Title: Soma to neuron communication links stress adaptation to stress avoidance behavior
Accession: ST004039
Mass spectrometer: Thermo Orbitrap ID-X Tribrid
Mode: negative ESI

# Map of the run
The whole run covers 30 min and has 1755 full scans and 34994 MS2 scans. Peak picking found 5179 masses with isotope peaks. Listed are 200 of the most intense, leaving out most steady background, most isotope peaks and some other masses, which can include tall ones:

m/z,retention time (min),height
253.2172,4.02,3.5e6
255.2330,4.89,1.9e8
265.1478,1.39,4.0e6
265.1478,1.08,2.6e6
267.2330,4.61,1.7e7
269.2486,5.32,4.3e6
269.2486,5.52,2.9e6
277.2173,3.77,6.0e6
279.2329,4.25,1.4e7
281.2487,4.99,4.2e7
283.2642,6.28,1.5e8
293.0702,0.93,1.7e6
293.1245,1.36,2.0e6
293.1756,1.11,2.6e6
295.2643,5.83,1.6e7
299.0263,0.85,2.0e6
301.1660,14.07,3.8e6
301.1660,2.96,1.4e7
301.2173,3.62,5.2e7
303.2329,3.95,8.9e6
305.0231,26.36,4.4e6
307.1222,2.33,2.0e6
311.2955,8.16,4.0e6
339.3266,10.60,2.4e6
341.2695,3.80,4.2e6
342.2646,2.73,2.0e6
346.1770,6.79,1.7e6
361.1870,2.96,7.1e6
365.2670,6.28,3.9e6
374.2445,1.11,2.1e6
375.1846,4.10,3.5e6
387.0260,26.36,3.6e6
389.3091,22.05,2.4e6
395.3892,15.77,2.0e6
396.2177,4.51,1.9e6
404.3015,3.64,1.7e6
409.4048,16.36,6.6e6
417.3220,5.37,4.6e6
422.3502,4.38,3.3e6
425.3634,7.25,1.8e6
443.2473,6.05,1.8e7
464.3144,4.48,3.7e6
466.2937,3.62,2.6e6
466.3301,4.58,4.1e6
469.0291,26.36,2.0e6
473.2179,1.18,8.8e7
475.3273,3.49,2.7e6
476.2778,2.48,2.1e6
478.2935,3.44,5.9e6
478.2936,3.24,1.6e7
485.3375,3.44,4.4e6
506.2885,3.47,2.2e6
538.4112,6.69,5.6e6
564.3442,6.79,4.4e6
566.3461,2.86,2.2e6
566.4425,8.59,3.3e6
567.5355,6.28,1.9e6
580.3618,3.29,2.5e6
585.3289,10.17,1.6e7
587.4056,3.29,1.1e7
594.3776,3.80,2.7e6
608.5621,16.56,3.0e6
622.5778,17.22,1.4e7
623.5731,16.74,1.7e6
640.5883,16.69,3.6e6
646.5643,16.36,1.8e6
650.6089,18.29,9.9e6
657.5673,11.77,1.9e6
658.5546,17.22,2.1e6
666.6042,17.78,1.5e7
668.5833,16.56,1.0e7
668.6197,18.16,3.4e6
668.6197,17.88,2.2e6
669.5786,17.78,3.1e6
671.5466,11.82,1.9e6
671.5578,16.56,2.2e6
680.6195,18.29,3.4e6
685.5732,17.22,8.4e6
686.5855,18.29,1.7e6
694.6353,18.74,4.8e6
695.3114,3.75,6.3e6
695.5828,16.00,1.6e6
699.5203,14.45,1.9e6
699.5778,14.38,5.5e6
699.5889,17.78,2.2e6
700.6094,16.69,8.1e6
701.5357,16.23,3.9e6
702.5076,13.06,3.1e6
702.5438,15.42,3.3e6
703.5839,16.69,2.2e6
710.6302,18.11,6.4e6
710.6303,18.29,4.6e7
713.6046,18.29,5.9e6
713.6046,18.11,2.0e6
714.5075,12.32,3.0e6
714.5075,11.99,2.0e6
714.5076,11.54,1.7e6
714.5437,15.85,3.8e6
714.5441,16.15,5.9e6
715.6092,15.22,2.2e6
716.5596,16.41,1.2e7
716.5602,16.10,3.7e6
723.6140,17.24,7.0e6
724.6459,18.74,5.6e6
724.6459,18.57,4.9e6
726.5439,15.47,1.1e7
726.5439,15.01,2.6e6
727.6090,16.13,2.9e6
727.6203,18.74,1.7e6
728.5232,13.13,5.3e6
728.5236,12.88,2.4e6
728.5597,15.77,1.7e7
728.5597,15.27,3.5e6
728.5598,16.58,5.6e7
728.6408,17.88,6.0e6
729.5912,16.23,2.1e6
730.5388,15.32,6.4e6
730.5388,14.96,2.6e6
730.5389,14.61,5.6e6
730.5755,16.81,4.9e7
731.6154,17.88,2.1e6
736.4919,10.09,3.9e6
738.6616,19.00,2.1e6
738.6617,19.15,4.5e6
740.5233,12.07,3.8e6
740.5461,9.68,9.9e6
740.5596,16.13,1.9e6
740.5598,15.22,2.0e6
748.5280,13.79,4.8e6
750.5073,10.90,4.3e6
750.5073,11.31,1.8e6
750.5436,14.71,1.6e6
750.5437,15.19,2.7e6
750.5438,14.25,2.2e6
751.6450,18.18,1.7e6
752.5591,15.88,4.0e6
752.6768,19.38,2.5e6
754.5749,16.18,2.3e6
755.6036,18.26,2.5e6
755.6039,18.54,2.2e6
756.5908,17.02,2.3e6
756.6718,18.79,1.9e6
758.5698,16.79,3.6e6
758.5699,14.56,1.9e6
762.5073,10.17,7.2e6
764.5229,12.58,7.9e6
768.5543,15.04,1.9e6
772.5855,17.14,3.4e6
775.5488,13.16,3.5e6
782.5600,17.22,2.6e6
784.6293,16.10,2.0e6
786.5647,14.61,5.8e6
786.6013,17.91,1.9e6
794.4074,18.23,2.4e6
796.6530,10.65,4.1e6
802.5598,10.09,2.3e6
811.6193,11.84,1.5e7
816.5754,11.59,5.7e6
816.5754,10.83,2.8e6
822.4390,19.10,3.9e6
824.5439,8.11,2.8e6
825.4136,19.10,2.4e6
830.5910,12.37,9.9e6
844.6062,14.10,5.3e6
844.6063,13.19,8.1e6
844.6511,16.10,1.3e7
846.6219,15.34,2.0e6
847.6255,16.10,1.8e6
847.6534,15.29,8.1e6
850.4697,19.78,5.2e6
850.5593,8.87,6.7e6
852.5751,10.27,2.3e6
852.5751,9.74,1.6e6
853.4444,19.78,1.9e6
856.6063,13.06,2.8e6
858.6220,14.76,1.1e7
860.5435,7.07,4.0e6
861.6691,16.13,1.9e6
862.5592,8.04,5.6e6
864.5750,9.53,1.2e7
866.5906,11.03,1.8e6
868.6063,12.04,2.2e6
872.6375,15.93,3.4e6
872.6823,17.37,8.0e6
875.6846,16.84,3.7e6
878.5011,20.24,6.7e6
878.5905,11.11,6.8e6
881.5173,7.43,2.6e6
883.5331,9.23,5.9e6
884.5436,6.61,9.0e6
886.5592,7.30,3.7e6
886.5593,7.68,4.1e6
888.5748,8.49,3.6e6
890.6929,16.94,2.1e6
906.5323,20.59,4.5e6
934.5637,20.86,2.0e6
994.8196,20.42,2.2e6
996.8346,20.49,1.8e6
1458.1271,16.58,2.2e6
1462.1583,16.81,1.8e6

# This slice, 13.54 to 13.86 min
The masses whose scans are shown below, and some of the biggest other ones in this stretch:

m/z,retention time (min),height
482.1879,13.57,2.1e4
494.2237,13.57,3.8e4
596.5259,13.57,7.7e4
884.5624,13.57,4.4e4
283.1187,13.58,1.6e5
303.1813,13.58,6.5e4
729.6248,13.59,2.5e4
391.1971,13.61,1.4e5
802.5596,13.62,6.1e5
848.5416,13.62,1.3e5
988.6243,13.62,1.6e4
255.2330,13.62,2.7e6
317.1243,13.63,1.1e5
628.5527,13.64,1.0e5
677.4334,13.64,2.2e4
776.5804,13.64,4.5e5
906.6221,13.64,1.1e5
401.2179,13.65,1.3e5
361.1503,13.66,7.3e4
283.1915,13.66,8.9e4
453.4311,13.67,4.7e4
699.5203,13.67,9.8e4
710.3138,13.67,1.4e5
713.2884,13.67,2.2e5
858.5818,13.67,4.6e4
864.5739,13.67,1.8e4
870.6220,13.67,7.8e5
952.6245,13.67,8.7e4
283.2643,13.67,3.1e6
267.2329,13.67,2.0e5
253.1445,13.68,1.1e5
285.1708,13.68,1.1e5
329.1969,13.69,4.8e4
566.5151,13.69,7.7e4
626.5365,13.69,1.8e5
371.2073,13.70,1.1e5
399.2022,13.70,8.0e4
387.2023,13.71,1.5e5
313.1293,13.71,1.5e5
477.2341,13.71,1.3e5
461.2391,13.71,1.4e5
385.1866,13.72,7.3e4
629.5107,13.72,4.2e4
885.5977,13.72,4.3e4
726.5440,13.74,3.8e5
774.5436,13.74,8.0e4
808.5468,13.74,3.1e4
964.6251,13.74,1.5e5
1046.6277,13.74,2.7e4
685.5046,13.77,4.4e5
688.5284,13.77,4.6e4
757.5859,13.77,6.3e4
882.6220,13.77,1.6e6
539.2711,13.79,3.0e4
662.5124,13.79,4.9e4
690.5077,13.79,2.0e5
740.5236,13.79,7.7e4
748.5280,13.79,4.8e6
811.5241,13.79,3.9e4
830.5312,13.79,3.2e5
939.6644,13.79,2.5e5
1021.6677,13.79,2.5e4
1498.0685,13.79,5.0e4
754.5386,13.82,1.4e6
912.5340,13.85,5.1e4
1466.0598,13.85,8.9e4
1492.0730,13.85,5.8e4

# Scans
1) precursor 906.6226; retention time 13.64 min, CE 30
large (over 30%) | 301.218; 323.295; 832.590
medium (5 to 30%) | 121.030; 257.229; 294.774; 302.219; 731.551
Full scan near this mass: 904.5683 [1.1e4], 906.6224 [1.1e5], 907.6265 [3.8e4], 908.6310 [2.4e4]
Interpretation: Level 3: PC 20:5_21:1 | C49H86NO8P | [M+CH3COO]-.
Peak assignments: 121.030 C7H5O2- | 301.218 C20H29O2- | 323.295 C21H39O2-

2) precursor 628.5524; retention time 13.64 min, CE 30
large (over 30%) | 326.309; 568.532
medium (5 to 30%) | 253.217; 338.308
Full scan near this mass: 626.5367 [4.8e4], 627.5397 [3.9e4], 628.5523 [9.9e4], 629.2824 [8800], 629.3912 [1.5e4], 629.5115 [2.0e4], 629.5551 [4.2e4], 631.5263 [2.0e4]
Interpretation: Ion C37H74NO6-, likely [M+CH3COO]- of C35H71NO4; structure open. (p = 0.91). Class: Sphingolipids.
Peak assignments: 253.217 C16H29O2- | 568.532 C35H70NO4-

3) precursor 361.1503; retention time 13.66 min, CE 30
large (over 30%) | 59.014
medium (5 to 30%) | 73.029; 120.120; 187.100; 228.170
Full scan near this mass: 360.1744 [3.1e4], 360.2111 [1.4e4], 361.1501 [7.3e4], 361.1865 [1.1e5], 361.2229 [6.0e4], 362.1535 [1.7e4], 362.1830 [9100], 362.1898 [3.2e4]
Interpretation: Best ion formula, uncertain: C16H25O9-. (p = 0.64) The spectrum may be mixed.
Peak assignments: 59.014 C2H3O2- | 73.029 C3H5O2-

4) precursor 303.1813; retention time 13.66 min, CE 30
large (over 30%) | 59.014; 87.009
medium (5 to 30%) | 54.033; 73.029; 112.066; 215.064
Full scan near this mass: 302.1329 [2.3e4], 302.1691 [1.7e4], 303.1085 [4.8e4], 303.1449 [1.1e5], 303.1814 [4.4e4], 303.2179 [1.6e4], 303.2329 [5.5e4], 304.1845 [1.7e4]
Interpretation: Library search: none. No confident formula. The spectrum may be mixed.

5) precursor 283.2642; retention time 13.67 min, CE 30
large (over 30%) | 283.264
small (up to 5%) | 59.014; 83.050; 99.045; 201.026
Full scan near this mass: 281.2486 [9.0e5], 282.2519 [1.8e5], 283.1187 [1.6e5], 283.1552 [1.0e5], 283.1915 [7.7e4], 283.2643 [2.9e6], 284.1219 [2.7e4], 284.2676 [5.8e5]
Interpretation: Best ion formula, uncertain: C18H35O2-. May be an in-source fragment. (p = 0.81).
Peak assignments: 59.014 C2H3O2- | 83.050 C5H7O- | 99.045 C5H7O2- | 283.264 C18H35O2- precursor

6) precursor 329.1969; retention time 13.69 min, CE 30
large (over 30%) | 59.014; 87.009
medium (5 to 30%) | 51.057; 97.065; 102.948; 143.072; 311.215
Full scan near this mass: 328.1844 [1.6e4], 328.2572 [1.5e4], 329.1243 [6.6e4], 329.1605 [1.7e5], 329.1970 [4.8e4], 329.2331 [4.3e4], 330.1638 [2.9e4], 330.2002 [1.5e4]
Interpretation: Best ion formula, uncertain: C17H29O6-. (p = 0.62) The spectrum may be mixed.
Peak assignments: 59.014 C2H3O2- | 87.009 C3H3O3- | 97.065 C6H9O-

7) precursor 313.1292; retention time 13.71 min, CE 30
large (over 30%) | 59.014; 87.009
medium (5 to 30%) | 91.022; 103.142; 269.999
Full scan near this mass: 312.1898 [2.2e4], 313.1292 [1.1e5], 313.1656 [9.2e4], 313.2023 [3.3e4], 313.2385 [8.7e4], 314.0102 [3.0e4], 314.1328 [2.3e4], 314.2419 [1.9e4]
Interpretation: Best ion formula, uncertain: C15H21O7-. (p = 0.60) The spectrum may be mixed.
Peak assignments: 59.014 C2H3O2- | 87.009 C3H3O3-

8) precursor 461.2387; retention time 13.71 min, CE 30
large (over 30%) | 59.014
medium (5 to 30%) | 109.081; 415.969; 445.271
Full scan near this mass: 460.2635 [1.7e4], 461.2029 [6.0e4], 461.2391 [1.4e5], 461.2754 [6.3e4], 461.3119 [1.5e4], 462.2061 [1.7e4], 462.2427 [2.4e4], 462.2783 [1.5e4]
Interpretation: Best ion formula, uncertain: C22H37O10-. (p = 0.89) The spectrum may be mixed.
Peak assignments: 59.014 C2H3O2-

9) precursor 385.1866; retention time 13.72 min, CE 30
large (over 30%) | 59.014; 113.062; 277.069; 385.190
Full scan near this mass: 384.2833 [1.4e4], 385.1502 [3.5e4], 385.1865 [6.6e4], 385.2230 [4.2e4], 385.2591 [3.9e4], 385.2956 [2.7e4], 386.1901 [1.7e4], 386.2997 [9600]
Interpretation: Best ion formula, uncertain: C19H29O8-. (p = 0.82) The spectrum may be mixed.
Peak assignments: 59.014 C2H3O2- | 113.062 C6H9O2- | 385.190 C19H29O8- precursor

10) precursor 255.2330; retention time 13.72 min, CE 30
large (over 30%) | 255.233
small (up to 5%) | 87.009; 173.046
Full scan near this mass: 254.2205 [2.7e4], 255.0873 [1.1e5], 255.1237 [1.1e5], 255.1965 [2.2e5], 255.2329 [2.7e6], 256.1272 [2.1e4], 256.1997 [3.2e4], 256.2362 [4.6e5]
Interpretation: Best ion formula, uncertain: C16H31O2-. This scan alone may not settle the call.

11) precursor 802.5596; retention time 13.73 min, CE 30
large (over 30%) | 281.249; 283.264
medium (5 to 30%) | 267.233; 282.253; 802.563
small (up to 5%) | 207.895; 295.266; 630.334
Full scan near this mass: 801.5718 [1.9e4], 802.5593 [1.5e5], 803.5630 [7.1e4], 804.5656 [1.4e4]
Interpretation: Best ion formula, uncertain: C43H81NO10P-. (p = 0.67). Class: Glycerophospholipids.
Peak assignments: 267.233 C17H31O2- | 281.249 C18H33O2- | 283.264 C18H35O2- | 802.563 C43H81NO10P- precursor
Candidates for C43H82NO10P [M-H]-, with the chance of each: CCCCCCCCC=CCCCCCCCC(=O)OC(COC(=O)CCCCCCCCCCCCCCCCC)COP(=O)(O)OCCNCC(=O)O (0.07) | CCCCCCCCC=CCCCCCCCC(=O)OCC(COP(=O)(O)OCC(N)(CO)CO)OC(=O)CCCCCCCC=CCCCCCCCC (0.05) | not listed (0.88)

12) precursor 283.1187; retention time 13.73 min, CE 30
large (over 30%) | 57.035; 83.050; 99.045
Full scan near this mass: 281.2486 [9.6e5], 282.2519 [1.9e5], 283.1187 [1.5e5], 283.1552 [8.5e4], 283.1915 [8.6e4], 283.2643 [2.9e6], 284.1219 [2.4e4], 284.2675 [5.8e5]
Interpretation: Best ion formula, uncertain: C14H19O6-. This scan alone may not settle the call. (p = 0.90) The spectrum may be mixed.
Peak assignments: 57.035 C3H5O- | 83.050 C5H7O- | 99.045 C5H7O2-

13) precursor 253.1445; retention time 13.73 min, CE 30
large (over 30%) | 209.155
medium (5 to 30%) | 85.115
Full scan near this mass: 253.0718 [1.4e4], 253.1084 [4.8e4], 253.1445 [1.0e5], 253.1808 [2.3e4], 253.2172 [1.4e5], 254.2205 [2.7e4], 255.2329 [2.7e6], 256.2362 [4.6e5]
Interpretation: Ion C14H21O4-, likely [M-H]- of C14H22O4; structure open. This scan alone may not settle the call. (p = 0.81) The spectrum may be mixed.
Peak assignments: 209.155 C13H21O2-
Candidates for C14H22O4 [M-H]-, with the chance of each: C=C1C(=O)OC(CCCCCCCC)C1C(=O)O (0.23) | 4-methyl-2-octyl-5-oxo-2H-furan-3-carboxylic acid, CCCCCCCCC1OC(=O)C(C)=C1C(=O)O (0.03) | not listed (0.74)

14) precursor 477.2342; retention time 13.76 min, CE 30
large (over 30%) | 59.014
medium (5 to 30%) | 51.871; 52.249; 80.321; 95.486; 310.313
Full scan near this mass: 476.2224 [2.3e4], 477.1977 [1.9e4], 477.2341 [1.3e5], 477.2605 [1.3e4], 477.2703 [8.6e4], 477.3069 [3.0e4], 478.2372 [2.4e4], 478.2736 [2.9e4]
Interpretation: Best ion formula, uncertain: C22H37O11-. This scan alone may not settle the call. Much of the strong signal is not assigned to this ion. The spectrum may be mixed.

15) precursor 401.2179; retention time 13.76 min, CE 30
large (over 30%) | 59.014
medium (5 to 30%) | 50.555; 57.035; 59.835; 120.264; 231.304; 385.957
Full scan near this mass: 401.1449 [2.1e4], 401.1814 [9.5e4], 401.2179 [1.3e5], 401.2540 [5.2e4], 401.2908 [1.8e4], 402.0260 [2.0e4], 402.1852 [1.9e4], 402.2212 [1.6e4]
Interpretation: Ion formula C20H33O8-; adduct and structure open. (p = 0.96) The spectrum may be mixed.
Peak assignments: 57.035 C3H5O- | 59.014 C2H3O2-

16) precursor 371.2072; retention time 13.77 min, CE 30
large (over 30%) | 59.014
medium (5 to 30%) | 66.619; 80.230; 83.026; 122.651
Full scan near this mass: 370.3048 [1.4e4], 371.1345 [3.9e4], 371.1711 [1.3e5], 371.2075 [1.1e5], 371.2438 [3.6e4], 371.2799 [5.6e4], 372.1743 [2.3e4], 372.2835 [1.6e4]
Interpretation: Ion formula C19H31O7-; adduct and structure open. This scan alone may not settle the call. (p = 0.95) The spectrum may be mixed.
Peak assignments: 59.014 C2H3O2-

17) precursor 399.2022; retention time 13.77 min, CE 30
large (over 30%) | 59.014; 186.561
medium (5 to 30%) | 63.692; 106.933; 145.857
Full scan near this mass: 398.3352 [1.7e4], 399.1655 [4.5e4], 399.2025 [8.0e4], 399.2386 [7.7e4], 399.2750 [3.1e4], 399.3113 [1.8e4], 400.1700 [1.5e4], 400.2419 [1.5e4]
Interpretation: Best ion formula, uncertain: C20H31O8-. Much of the strong signal is not assigned to this ion. The spectrum may be mixed.

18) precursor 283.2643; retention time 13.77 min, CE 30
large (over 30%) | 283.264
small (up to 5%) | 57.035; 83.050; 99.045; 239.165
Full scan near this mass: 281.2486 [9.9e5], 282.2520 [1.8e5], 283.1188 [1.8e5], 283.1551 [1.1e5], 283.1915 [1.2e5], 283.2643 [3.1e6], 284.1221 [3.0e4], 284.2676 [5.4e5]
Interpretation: Ion formula C18H35O2-; adduct and structure open. May be an in-source fragment. (p = 0.96).
Peak assignments: 57.035 C3H5O- | 83.050 C5H7O- | 99.045 C5H7O2- | 283.264 C18H35O2- precursor

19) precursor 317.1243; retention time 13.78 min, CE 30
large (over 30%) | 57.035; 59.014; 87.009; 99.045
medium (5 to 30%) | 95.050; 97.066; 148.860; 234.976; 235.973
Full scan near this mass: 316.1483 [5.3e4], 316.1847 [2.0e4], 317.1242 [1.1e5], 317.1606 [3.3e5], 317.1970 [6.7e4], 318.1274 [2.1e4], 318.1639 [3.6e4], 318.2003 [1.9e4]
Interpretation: Ion formula C14H21O8-; adduct and structure open. This scan alone may not settle the call. (p = 0.97) The spectrum may be mixed.
Peak assignments: 57.035 C3H5O- | 59.014 C2H3O2- | 87.009 C3H3O3- | 95.050 C6H7O- | 97.066 C6H9O- | 99.045 C5H7O2-

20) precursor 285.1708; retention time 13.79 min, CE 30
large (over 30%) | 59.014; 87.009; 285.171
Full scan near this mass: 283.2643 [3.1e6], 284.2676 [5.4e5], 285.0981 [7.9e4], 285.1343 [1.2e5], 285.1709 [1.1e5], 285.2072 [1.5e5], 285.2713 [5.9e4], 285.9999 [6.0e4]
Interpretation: Ion formula C15H25O5-; adduct and structure open. (p = 0.93).
Peak assignments: 59.014 C2H3O2- | 87.009 C3H3O3- | 285.171 C15H25O5- precursor

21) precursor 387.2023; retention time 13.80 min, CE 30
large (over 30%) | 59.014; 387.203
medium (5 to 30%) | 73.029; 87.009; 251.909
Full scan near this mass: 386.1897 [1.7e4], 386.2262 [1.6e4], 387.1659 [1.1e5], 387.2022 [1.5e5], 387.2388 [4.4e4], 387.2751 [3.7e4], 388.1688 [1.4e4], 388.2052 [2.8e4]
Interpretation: Ion formula C19H31O8-; adduct and structure open. (p = 0.99).
Peak assignments: 59.014 C2H3O2- | 73.029 C3H5O2- | 87.009 C3H3O3- | 387.203 C19H31O8- precursor

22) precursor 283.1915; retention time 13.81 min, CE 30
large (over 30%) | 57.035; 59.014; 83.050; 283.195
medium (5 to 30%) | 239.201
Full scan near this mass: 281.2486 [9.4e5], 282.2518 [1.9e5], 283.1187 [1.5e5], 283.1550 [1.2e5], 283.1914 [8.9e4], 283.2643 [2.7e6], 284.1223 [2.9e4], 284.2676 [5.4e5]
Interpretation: Ion formula C16H27O4-; adduct and structure open. (p = 0.99).
Peak assignments: 57.035 C3H5O- | 59.014 C2H3O2- | 83.050 C5H7O- | 239.201 C15H27O2-

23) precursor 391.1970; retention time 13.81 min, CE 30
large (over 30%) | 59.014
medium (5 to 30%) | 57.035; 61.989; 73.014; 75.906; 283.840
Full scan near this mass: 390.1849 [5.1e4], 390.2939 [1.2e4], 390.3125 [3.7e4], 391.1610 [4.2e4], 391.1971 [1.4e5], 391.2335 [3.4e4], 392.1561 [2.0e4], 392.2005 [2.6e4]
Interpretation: Best ion formula, uncertain: C18H31O9-. (p = 0.65).
Peak assignments: 57.035 C3H5O- | 59.014 C2H3O2-

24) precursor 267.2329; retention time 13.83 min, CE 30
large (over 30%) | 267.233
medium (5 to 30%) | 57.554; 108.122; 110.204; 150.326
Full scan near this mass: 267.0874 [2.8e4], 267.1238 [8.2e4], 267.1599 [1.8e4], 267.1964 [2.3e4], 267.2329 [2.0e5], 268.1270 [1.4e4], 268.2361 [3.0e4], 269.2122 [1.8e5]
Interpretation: Best ion formula, uncertain: C17H31O2-. This ion alone may not settle the call.

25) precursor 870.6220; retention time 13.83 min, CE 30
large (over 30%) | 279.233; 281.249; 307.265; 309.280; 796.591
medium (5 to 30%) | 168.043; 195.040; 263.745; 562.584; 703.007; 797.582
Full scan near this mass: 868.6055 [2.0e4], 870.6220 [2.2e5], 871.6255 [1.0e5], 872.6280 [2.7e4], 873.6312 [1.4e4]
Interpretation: phosphatidylcholine; PC 38:3; C46H86NO8P; [M+CH3COO]-.
Peak assignments: 168.043 C4H11NO4P- | 279.233 C18H31O2- | 281.249 C18H33O2- | 307.265 C20H35O2- | 309.280 C20H37O2-

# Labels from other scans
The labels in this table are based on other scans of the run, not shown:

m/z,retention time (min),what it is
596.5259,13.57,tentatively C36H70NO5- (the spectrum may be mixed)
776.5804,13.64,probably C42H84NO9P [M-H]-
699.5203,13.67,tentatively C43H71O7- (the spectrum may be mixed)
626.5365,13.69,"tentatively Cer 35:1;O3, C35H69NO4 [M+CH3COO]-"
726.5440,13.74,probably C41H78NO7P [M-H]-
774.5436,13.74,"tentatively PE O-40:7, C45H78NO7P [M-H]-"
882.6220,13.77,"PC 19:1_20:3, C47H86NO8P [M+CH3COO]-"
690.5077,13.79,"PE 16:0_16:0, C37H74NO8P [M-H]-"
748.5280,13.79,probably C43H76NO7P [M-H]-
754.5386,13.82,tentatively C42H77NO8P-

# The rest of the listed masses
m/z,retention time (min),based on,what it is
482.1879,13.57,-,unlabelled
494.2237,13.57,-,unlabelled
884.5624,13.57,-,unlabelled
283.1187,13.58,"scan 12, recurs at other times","tentatively C14H19O6- (the spectrum may be mixed) (perhaps background, or a peak's tail)"
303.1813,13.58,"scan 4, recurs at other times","unlabelled (perhaps background, or a peak's tail)"
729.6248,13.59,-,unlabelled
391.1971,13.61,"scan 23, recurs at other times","tentatively C18H31O9- (perhaps background, or a peak's tail)"
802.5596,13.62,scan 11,tentatively C43H81NO10P-
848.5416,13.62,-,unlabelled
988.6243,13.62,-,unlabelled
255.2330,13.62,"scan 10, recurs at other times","tentatively C16H31O2- (perhaps background, or a peak's tail)"
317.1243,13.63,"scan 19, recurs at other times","probably C14H21O8- (the spectrum may be mixed) (perhaps background, or a peak's tail)"
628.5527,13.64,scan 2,probably C35H71NO4 [M+CH3COO]-
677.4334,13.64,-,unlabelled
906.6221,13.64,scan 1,"PC 20:5_21:1, C49H86NO8P [M+CH3COO]-"
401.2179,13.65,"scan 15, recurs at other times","C20H33O8- (the spectrum may be mixed) (perhaps background, or a peak's tail)"
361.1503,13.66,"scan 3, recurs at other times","tentatively C16H25O9- (the spectrum may be mixed) (perhaps background, or a peak's tail)"
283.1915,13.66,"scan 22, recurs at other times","C16H27O4- (perhaps background, or a peak's tail)"
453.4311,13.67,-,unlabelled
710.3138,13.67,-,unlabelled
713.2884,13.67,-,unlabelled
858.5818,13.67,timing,probably [M-H+CH3COONa]- of the molecule that gives 776.5804 (C42H84NO9P)
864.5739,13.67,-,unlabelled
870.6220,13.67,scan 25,"PC 38:3, C46H86NO8P [M+CH3COO]-"
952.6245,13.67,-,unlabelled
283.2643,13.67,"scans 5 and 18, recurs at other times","tentatively C18H35O2- (perhaps background, or a peak's tail)"
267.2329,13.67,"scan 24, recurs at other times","tentatively C17H31O2- (perhaps background, or a peak's tail)"
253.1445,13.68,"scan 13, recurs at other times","probably C14H22O4 [M-H]- (the spectrum may be mixed) (perhaps background, or a peak's tail)"
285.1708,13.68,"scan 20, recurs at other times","C15H25O5- (perhaps background, or a peak's tail)"
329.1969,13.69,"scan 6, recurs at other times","tentatively C17H29O6- (the spectrum may be mixed) (perhaps background, or a peak's tail)"
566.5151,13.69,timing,probably [M-H]- of the molecule that gives 626.5365 (tentatively Cer 35:1;O3)
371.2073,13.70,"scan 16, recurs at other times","probably C19H31O7- (the spectrum may be mixed) (perhaps background, or a peak's tail)"
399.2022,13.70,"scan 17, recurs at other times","tentatively C20H31O8- (the spectrum may be mixed) (perhaps background, or a peak's tail)"
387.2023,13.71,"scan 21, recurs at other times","C19H31O8- (perhaps background, or a peak's tail)"
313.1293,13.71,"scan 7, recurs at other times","tentatively C15H21O7- (the spectrum may be mixed) (perhaps background, or a peak's tail)"
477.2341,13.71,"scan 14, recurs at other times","tentatively C22H37O11- (the spectrum may be mixed) (perhaps background, or a peak's tail)"
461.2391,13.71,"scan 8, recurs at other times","tentatively C22H37O10- (the spectrum may be mixed) (perhaps background, or a peak's tail)"
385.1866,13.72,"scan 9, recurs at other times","tentatively C19H29O8- (the spectrum may be mixed) (perhaps background, or a peak's tail)"
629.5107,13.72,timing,probably [M+NO3]- of the molecule that gives 626.5365 (tentatively Cer 35:1;O3)
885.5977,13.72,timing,probably [M+NO3]- of the molecule that gives 882.6220 (PC 19:1_20:3)
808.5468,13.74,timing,probably [M-H+CH3COONa]- of the molecule that gives 726.5440 (C41H78NO7P)
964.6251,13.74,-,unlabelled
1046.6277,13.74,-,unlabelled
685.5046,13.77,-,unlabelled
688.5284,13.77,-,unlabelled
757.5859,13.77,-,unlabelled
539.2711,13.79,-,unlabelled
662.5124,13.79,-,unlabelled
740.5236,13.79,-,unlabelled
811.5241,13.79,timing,probably [M+NO3]- of the molecule that gives 748.5280 (C43H76NO7P)
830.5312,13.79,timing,probably [M-H+CH3COONa]- of the molecule that gives 748.5280 (C43H76NO7P)
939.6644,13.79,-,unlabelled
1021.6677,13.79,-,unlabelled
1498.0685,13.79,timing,probably [2M-H]- of the molecule that gives 748.5280 (C43H76NO7P)
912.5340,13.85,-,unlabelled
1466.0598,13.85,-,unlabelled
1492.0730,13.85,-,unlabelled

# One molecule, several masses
- At 13.64 min, 2 masses probably come from one molecule, C42H84NO9P: 776.5804 [M-H]- and 858.5818 [M-H+CH3COONa]-.
- At 13.69 min, 3 masses probably come from one molecule, tentatively Cer 35:1;O3 (C35H69NO4): 626.5365 [M+CH3COO]-, 566.5151 [M-H]- and 629.5107 [M+NO3]-.
- At 13.74 min, 2 masses probably come from one molecule, C41H78NO7P: 726.5440 [M-H]- and 808.5468 [M-H+CH3COONa]-.
- At 13.77 min, 2 masses probably come from one molecule, PC 19:1_20:3 (C47H86NO8P): 882.6220 [M+CH3COO]- and 885.5977 [M+NO3]-.
- At 13.79 min, 4 masses probably come from one molecule, C43H76NO7P: 748.5280 [M-H]-, 811.5241 [M+NO3]-, 830.5312 [M-H+CH3COONa]- and 1498.0685 [2M-H]-.